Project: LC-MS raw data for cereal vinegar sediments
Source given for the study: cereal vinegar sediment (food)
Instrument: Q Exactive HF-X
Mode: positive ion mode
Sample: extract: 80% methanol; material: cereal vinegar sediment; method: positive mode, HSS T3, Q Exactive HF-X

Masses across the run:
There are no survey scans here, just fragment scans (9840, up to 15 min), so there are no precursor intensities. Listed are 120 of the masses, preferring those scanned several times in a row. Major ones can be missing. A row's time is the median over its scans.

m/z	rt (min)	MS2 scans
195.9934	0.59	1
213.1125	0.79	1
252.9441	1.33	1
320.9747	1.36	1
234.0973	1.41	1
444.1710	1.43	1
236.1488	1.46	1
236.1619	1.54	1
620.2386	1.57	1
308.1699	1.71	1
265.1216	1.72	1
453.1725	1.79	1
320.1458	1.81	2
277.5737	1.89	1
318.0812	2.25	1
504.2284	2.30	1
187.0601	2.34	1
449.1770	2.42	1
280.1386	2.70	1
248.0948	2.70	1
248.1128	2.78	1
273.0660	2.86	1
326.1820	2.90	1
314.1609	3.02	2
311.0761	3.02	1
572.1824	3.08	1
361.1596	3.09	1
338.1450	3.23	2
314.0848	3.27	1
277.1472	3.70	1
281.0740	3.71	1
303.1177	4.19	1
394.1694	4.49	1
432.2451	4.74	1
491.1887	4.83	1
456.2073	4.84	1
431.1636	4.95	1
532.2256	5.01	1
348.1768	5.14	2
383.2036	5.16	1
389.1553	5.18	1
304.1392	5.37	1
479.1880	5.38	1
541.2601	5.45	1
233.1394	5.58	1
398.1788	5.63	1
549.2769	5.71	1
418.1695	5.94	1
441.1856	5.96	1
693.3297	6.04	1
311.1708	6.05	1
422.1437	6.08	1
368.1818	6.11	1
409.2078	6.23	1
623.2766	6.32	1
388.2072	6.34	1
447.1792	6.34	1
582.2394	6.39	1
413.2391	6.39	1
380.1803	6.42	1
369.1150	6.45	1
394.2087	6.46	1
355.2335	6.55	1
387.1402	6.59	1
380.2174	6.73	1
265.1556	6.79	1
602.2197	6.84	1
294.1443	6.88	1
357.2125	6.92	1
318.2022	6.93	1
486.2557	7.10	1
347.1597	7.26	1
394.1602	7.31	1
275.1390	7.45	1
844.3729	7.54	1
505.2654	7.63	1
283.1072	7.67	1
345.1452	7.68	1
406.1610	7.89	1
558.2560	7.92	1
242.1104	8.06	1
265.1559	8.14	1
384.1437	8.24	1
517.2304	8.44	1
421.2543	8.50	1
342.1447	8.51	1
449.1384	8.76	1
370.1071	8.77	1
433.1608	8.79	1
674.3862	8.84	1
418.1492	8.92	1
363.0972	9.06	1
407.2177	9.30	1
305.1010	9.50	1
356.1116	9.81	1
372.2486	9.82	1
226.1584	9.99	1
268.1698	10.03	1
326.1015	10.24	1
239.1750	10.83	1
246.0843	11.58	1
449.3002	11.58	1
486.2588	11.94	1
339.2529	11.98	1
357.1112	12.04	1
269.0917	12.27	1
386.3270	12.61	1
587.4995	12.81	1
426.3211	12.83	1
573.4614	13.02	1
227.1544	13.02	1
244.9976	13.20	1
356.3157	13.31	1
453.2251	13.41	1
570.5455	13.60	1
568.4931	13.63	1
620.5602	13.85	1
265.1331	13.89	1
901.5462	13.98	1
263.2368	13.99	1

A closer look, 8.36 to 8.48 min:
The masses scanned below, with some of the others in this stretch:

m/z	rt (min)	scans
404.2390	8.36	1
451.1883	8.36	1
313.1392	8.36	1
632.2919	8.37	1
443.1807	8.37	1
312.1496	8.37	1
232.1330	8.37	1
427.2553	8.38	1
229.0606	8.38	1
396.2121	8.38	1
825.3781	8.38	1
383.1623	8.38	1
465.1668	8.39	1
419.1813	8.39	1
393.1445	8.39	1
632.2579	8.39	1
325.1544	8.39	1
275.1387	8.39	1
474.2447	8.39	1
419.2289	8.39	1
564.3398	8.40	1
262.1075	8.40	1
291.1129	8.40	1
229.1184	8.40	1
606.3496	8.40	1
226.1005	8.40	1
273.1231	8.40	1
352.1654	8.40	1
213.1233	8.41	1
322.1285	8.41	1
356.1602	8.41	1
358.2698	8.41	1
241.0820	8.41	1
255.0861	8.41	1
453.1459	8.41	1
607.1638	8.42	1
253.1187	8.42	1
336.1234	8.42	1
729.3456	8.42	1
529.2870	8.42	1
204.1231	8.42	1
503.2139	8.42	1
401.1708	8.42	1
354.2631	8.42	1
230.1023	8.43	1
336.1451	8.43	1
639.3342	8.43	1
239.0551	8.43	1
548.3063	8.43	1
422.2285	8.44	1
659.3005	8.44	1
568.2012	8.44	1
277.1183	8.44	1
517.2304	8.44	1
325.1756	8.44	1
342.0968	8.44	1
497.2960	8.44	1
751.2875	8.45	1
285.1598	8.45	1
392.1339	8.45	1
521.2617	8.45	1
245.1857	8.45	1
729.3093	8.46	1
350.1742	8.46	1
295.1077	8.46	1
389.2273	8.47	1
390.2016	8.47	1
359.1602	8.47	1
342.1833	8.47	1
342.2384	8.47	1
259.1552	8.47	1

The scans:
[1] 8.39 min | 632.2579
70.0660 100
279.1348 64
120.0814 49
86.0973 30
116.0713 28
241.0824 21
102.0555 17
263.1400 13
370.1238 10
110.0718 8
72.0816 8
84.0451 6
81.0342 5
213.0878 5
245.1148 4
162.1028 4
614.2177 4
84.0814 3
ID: Ion C29H38N5O11+, likely [M+H]+ of C29H37N5O11; structure open.
Peak formulas, by exact mass:
m/z 70.0660 C4H8N+
m/z 72.0816 C4H10N+
m/z 81.0342 C5H5O+
m/z 84.0451 C4H6NO+
m/z 86.0973 C5H12N+
m/z 102.0555 C4H8NO2+
m/z 110.0718 C5H8N3+
m/z 116.0713 C5H10NO2+
m/z 120.0814 C8H10N+
m/z 213.0878 C9H13N2O4+
m/z 241.0824 C10H13N2O5+
m/z 245.1148 C10H17N2O5+
m/z 263.1400 C14H19N2O3+
m/z 279.1348 C14H19N2O4+

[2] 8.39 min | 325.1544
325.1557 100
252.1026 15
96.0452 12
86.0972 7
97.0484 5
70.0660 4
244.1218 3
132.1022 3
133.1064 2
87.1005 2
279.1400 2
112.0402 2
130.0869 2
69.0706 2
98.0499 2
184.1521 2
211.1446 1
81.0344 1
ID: Ion C19H21N2O3+, likely [M+H]+ of C19H20N2O3; structure open.
Peak formulas, by exact mass:
m/z 69.0706 C5H9+
m/z 70.0660 C4H8N+
m/z 81.0344 C5H5O+
m/z 86.0972 C5H12N+
m/z 96.0452 C5H6NO+
m/z 112.0402 C5H6NO2+
m/z 130.0869 C6H12NO2+
m/z 132.1022 C6H14NO2+
m/z 244.1218 C14H16N2O2+•
m/z 252.1026 C16H14NO2+
m/z 325.1557 C19H21N2O3+ (precursor)

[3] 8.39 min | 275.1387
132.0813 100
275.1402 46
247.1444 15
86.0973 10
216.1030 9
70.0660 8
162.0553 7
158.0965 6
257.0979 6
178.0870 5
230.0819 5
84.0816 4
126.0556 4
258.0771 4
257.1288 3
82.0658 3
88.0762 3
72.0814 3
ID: Composition C15H19N2O3+; not identified further.
Peak formulas, by exact mass:
m/z 70.0660 C4H8N+
m/z 84.0816 C5H10N+
m/z 86.0973 C5H12N+
m/z 126.0556 C6H8NO2+
m/z 132.0813 C9H10N+
m/z 158.0965 C11H12N+
m/z 162.0553 C9H8NO2+
m/z 178.0870 C10H12NO2+
m/z 216.1030 C13H14NO2+
m/z 230.0819 C13H12NO3+
m/z 247.1444 C14H19N2O2+
m/z 275.1402 C15H19N2O3+ (precursor)

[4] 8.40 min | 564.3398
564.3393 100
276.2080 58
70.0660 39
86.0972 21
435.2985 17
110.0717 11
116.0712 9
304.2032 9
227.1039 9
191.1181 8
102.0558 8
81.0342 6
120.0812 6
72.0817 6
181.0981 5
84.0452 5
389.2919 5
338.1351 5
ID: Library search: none. No confident formula. Losses from the precursor: C5H7NO3 to 435.2985. By mass alone: 120.0812 C8H10N+, 116.0712 C5H10NO2+, 110.0717 C5H8N3+, 102.0558 C4H8NO2+, 86.0972 C5H12N+, 84.0452 C4H6NO+, 81.0342 C5H5O+.

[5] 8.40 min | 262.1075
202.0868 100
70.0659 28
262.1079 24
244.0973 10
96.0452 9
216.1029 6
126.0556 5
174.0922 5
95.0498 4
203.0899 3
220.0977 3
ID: Ion C14H16NO4+, likely [M+H]+ of C14H15NO4; structure open.
Peak formulas, by exact mass:
m/z 70.0659 C4H8N+
m/z 95.0498 C6H7O+
m/z 96.0452 C5H6NO+
m/z 126.0556 C6H8NO2+
m/z 174.0922 C11H12NO+
m/z 202.0868 C12H12NO2+
m/z 216.1029 C13H14NO2+
m/z 244.0973 C14H14NO3+
m/z 262.1079 C14H16NO4+ (precursor)

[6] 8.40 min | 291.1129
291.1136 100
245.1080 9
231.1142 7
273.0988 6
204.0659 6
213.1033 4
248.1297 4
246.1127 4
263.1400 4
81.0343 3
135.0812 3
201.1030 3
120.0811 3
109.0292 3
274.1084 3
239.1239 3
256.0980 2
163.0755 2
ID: Ion formula probably C18H15N2O2+.

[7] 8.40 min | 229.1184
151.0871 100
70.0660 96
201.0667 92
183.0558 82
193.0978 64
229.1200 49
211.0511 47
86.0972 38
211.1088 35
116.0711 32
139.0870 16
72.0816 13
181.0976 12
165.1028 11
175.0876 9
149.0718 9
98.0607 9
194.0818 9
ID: Ion C10H17N2O4+, likely [M+H]+ of C10H16N2O4; structure open.
Peak formulas, by exact mass:
m/z 70.0660 C4H8N+
m/z 72.0816 C4H10N+
m/z 86.0972 C5H12N+
m/z 98.0607 C5H8NO+
m/z 116.0711 C5H10NO2+
m/z 139.0870 C7H11N2O+
m/z 149.0718 C8H9N2O+
m/z 151.0871 C8H11N2O+
m/z 165.1028 C9H13N2O+
m/z 175.0876 C10H11N2O+
m/z 181.0976 C9H13N2O2+
m/z 193.0978 C10H13N2O2+
m/z 194.0818 C10H12NO3+
m/z 211.1088 C10H15N2O3+
m/z 229.1200 C10H17N2O4+ (precursor)

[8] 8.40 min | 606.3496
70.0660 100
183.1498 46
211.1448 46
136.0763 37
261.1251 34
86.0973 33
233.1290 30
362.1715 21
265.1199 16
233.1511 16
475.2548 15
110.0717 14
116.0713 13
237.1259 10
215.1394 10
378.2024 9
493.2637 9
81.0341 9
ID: Ion C30H48N5O8+, likely [M+H]+ of C30H47N5O8; structure open.
Peak formulas, by exact mass:
m/z 70.0660 C4H8N+
m/z 81.0341 C5H5O+
m/z 86.0973 C5H12N+
m/z 110.0717 C5H8N3+
m/z 116.0713 C5H10NO2+
m/z 136.0763 C8H10NO+
m/z 183.1498 C10H19N2O+
m/z 211.1448 C11H19N2O2+
m/z 215.1394 C10H19N2O3+
m/z 233.1290 C13H17N2O2+
m/z 233.1511 C10H21N2O4+
m/z 261.1251 C14H17N2O3+
m/z 265.1199 C13H17N2O4+
m/z 362.1715 C18H24N3O5+

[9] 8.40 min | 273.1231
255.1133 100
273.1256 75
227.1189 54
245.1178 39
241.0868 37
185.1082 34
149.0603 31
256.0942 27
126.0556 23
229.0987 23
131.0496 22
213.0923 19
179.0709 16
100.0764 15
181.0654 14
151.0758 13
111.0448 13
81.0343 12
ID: Composition C15H17N2O3+; not identified further.
Peak formulas, by exact mass:
m/z 81.0343 C5H5O+
m/z 100.0764 C5H10NO+
m/z 111.0448 C6H7O2+
m/z 126.0556 C6H8NO2+
m/z 131.0496 C9H7O+
m/z 149.0603 C9H9O2+
m/z 151.0758 C9H11O2+
m/z 179.0709 C10H11O3+
m/z 181.0654 C13H9O+
m/z 185.1082 C12H13N2+
m/z 213.0923 C14H13O2+
m/z 227.1189 C14H15N2O+
m/z 229.0987 C13H13N2O2+
m/z 255.1133 C15H15N2O2+
m/z 273.1256 C15H17N2O3+ (precursor)

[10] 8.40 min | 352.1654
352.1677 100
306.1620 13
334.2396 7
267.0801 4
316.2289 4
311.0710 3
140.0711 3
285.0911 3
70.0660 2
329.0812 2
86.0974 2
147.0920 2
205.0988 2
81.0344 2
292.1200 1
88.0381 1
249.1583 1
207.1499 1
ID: Ion C20H22N3O3+, likely [M+H]+ of C20H21N3O3; structure open.
Peak formulas, by exact mass:
m/z 70.0660 C4H8N+
m/z 81.0344 C5H5O+
m/z 86.0974 C5H12N+
m/z 140.0711 C7H10NO2+
m/z 147.0920 C9H11N2+
m/z 205.0988 C11H13N2O2+
m/z 306.1620 C19H20N3O+
m/z 352.1677 C20H22N3O3+ (precursor)

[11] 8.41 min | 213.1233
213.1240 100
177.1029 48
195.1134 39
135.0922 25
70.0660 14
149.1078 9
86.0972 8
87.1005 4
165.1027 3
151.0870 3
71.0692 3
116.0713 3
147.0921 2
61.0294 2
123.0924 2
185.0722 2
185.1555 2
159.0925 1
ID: Composition C10H17N2O3+; not identified further. Likely class: Diazines.
Peak formulas, by exact mass:
m/z 70.0660 C4H8N+
m/z 86.0972 C5H12N+
m/z 116.0713 C5H10NO2+
m/z 135.0922 C8H11N2+
m/z 149.1078 C9H13N2+
m/z 151.0870 C8H11N2O+
m/z 165.1027 C9H13N2O+
m/z 177.1029 C10H13N2O+
m/z 195.1134 C10H15N2O2+
m/z 213.1240 C10H17N2O3+ (precursor)

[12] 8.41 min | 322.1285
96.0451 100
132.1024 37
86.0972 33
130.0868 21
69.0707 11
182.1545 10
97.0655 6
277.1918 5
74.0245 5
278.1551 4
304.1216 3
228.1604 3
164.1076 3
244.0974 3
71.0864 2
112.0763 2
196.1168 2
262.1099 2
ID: Ion C16H20NO6+, likely [M+H]+ of C16H19NO6; structure open.
Peak formulas, by exact mass:
m/z 69.0707 C5H9+
m/z 74.0245 C2H4NO2+
m/z 86.0972 C5H12N+
m/z 96.0451 C5H6NO+
m/z 97.0655 C6H9O+
m/z 130.0868 C6H12NO2+
m/z 132.1024 C6H14NO2+

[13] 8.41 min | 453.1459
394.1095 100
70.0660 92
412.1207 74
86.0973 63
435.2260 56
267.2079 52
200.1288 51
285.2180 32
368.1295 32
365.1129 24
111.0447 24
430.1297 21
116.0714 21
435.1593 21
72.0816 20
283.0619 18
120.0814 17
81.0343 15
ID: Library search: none. No confident formula. By mass alone: 120.0814 C8H10N+, 116.0714 C5H10NO2+, 111.0447 C6H7O2+, 86.0973 C5H12N+, 81.0343 C5H5O+, 72.0816 C4H10N+, 70.0660 C4H8N+.

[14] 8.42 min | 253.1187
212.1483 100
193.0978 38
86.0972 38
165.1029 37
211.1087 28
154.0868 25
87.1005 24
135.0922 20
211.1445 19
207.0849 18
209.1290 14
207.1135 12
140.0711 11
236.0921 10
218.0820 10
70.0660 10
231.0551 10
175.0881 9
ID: Ion formula probably C12H17N2O4+. This scan alone may not settle the call.
Peak formulas, by exact mass:
m/z 70.0660 C4H8N+
m/z 86.0972 C5H12N+
m/z 135.0922 C8H11N2+
m/z 140.0711 C7H10NO2+
m/z 154.0868 C8H12NO2+
m/z 165.1029 C9H13N2O+
m/z 175.0881 C10H11N2O+
m/z 193.0978 C10H13N2O2+
m/z 207.1135 C11H15N2O2+
m/z 209.1290 C11H17N2O2+
m/z 211.1087 C10H15N2O3+
m/z 218.0820 C12H12NO3+
m/z 236.0921 C12H14NO4+

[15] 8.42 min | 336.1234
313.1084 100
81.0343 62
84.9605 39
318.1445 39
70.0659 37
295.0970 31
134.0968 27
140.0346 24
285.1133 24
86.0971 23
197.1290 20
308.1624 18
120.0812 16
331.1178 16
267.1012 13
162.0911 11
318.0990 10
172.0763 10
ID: Ion formula probably C20H18NO4+. Possibly formed in the source.

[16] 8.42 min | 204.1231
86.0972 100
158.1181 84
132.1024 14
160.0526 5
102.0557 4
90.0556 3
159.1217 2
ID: Composition C9H18NO4+; not identified further.
Peak formulas, by exact mass:
m/z 86.0972 C5H12N+
m/z 132.1024 C6H14NO2+
m/z 158.1181 C8H16NO2+

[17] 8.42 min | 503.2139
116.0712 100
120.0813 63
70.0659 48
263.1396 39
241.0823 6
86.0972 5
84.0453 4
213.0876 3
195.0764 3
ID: Composition C24H31N4O8+; not identified further.
Peak formulas, by exact mass:
m/z 70.0659 C4H8N+
m/z 86.0972 C5H12N+
m/z 116.0712 C5H10NO2+
m/z 120.0813 C8H10N+
m/z 241.0823 C10H13N2O5+
m/z 263.1396 C14H19N2O3+

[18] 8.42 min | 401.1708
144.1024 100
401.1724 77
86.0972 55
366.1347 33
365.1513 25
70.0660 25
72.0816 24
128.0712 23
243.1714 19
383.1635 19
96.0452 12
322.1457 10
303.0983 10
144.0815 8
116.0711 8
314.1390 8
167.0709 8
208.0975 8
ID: Ion C21H25N2O6+, likely [M+H]+ of C21H24N2O6; structure open.
Peak formulas, by exact mass:
m/z 70.0660 C4H8N+
m/z 72.0816 C4H10N+
m/z 86.0972 C5H12N+
m/z 96.0452 C5H6NO+
m/z 116.0711 C5H10NO2+
m/z 128.0712 C6H10NO2+
m/z 144.0815 C10H10N+
m/z 144.1024 C7H14NO2+
m/z 167.0709 C9H11O3+
m/z 208.0975 C11H14NO3+
m/z 303.0983 C15H15N2O5+
m/z 322.1457 C20H20NO3+
m/z 365.1513 C21H21N2O4+
m/z 366.1347 C21H20NO5+
m/z 401.1724 C21H25N2O6+ (precursor)

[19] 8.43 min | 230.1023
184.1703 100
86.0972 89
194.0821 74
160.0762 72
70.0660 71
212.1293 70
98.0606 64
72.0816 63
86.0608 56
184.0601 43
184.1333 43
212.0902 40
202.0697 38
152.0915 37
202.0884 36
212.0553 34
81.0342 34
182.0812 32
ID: Ion formula probably C10H16NO5+.
Peak formulas, by exact mass:
m/z 70.0660 C4H8N+
m/z 72.0816 C4H10N+
m/z 81.0342 C5H5O+
m/z 86.0608 C4H8NO+
m/z 86.0972 C5H12N+
m/z 98.0606 C5H8NO+
m/z 182.0812 C9H12NO3+
m/z 194.0821 C10H12NO3+

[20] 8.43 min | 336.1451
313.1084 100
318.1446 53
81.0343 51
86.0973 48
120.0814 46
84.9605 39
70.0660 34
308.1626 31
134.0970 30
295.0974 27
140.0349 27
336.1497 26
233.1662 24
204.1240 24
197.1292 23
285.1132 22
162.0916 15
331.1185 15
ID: Likely metal adduct ion.

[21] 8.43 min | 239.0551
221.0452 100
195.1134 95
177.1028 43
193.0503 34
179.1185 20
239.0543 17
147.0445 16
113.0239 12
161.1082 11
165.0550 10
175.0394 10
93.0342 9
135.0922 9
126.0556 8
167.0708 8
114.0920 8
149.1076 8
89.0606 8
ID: Ion C11H11O6+, likely [M+H]+ of C11H10O6; structure open.
Peak formulas, by exact mass:
m/z 93.0342 C6H5O+
m/z 113.0239 C5H5O3+
m/z 147.0445 C9H7O2+
m/z 165.0550 C9H9O3+
m/z 167.0708 C9H11O3+
m/z 175.0394 C10H7O3+
m/z 193.0503 C10H9O4+
m/z 221.0452 C11H9O5+
m/z 239.0543 C11H11O6+ (precursor)

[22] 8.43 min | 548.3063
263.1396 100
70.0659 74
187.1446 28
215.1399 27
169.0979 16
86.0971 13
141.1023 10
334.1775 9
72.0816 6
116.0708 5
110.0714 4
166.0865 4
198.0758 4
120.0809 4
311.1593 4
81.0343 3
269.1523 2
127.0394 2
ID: Ion C27H42N5O7+, likely [M+H]+ of C27H41N5O7; structure open. Likely class: Polypeptides.
Peak formulas, by exact mass:
m/z 70.0659 C4H8N+
m/z 72.0816 C4H10N+
m/z 86.0971 C5H12N+
m/z 110.0714 C5H8N3+
m/z 116.0708 C5H10NO2+
m/z 141.1023 C7H13N2O+
m/z 166.0865 C9H12NO2+
m/z 169.0979 C8H13N2O2+
m/z 187.1446 C9H19N2O2+
m/z 215.1399 C10H19N2O3+
m/z 263.1396 C14H19N2O3+
m/z 334.1775 C17H24N3O4+
Chance of each structure for C27H41N5O7 [M+H]+:
CCC(C)C(NC(=O)C(N)C(C)O)C(=O)NC(C)C(=O)N1CCCC1C(=O)NC(Cc1ccccc1)C(=O)O (in silico) (5%)
CC(C)CC(NC(=O)C(N)C(C)O)C(=O)NC(C)C(=O)N1CCCC1C(=O)NC(Cc1ccccc1)C(=O)O (in silico) (5%)
something else (90%)

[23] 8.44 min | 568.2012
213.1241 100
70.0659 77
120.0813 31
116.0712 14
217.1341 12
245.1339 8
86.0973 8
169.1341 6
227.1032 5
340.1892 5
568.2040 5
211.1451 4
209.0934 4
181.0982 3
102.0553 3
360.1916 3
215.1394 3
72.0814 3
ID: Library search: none. Formula candidates: C20H35N5O12P+ 0.09. By mass alone: 169.1341 C9H17N2O+, 120.0813 C8H10N+, 116.0712 C5H10NO2+, 86.0973 C5H12N+, 70.0659 C4H8N+.

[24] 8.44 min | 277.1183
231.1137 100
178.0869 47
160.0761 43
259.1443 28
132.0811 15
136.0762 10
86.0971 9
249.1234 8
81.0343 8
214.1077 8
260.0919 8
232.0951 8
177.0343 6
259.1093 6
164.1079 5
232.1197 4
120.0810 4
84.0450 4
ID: Ion C14H17N2O4+, likely [M+H]+ of C14H16N2O4; structure open.
Peak formulas, by exact mass:
m/z 81.0343 C5H5O+
m/z 86.0971 C5H12N+
m/z 132.0811 C9H10N+
m/z 136.0762 C8H10NO+
m/z 160.0761 C10H10NO+
m/z 164.1079 C10H14NO+
m/z 178.0869 C10H12NO2+
m/z 231.1137 C13H15N2O2+
m/z 259.1093 C14H15N2O3+

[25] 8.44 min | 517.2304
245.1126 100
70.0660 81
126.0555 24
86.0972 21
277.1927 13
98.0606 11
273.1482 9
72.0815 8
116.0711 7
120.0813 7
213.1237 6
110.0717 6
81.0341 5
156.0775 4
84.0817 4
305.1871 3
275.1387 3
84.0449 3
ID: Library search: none. No confident formula. By mass alone: 126.0555 C6H8NO2+, 120.0813 C8H10N+, 116.0711 C5H10NO2+, 110.0717 C5H8N3+, 98.0606 C5H8NO+, 86.0972 C5H12N+, 72.0815 C4H10N+, 70.0660 C4H8N+.

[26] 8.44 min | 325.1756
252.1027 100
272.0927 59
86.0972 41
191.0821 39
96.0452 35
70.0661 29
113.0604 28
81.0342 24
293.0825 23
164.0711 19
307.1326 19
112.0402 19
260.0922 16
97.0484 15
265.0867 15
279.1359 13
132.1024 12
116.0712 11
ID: Ion formula probably C16H25N2O5+. Another ion of the same compound would help confirm this.
Peak formulas, by exact mass:
m/z 70.0661 C4H8N+
m/z 81.0342 C5H5O+
m/z 86.0972 C5H12N+
m/z 96.0452 C5H6NO+
m/z 112.0402 C5H6NO2+
m/z 113.0604 C6H9O2+
m/z 116.0712 C5H10NO2+
m/z 132.1024 C6H14NO2+
m/z 164.0711 C9H10NO2+
m/z 191.0821 C10H11N2O2+
m/z 279.1359 C14H19N2O4+

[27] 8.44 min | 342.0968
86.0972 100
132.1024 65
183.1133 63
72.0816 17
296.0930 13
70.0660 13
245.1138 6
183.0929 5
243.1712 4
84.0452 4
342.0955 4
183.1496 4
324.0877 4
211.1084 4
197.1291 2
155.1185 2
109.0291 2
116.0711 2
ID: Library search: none. Formula candidates: C10H20N3O8S+ 0.09. Losses from the precursor: CH2O2 to 296.0930. By mass alone: 132.1024 C6H14NO2+, 86.0972 C5H12N+, 72.0816 C4H10N+, 70.0660 C4H8N+.

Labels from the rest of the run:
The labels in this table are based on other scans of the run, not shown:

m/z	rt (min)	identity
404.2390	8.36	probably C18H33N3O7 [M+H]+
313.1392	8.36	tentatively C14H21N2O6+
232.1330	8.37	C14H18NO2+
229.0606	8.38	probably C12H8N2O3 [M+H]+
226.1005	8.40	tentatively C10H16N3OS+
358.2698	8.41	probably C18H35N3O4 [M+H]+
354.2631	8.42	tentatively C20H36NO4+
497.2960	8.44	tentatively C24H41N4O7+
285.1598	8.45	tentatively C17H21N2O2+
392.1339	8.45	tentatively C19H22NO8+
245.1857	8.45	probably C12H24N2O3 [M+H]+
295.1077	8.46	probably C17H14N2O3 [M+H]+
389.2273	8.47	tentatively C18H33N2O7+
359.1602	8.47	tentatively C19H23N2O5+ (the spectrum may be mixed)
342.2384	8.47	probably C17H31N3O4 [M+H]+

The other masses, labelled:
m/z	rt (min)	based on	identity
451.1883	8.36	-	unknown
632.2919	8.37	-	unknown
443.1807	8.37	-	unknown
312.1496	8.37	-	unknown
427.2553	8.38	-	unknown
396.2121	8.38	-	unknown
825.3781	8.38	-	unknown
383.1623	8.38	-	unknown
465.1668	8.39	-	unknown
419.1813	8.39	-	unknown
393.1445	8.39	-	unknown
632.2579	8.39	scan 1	probably C29H37N5O11 [M+H]+
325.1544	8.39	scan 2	probably C19H20N2O3 [M+H]+
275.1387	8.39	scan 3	C15H19N2O3+
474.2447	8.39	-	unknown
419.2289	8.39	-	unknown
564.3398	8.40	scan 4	unknown
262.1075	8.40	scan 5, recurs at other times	probably C14H15NO4 [M+H]+ (perhaps background, or a peak's tail)
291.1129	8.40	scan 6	tentatively C18H15N2O2+
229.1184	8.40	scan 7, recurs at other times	probably C10H16N2O4 [M+H]+ (perhaps background, or a peak's tail)
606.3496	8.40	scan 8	probably C30H47N5O8 [M+H]+
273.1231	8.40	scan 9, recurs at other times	C15H17N2O3+ (perhaps background, or a peak's tail)
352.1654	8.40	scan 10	probably C20H21N3O3 [M+H]+
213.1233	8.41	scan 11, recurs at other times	C10H17N2O3+ (perhaps background, or a peak's tail)
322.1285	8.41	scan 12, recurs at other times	probably C16H19NO6 [M+H]+ (perhaps background, or a peak's tail)
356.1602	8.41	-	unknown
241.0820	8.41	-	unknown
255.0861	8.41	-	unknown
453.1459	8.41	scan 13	unknown
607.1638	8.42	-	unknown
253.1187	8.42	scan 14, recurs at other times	tentatively C12H17N2O4+ (perhaps background, or a peak's tail)
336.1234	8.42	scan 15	tentatively C20H18NO4+
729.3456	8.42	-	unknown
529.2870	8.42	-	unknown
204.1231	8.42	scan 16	C9H18NO4+
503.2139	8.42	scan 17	C24H31N4O8+
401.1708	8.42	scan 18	probably C21H24N2O6 [M+H]+
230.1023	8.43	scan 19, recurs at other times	tentatively C10H16NO5+ (perhaps background, or a peak's tail)
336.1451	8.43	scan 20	probably a metal adduct ion
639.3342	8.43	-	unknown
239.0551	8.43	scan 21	probably C11H10O6 [M+H]+
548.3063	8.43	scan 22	probably C27H41N5O7 [M+H]+
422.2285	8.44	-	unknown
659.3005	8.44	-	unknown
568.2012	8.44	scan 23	unknown
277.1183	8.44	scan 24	probably C14H16N2O4 [M+H]+
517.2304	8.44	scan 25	unknown
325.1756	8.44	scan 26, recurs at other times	tentatively C16H25N2O5+ (perhaps background, or a peak's tail)
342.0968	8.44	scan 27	unknown
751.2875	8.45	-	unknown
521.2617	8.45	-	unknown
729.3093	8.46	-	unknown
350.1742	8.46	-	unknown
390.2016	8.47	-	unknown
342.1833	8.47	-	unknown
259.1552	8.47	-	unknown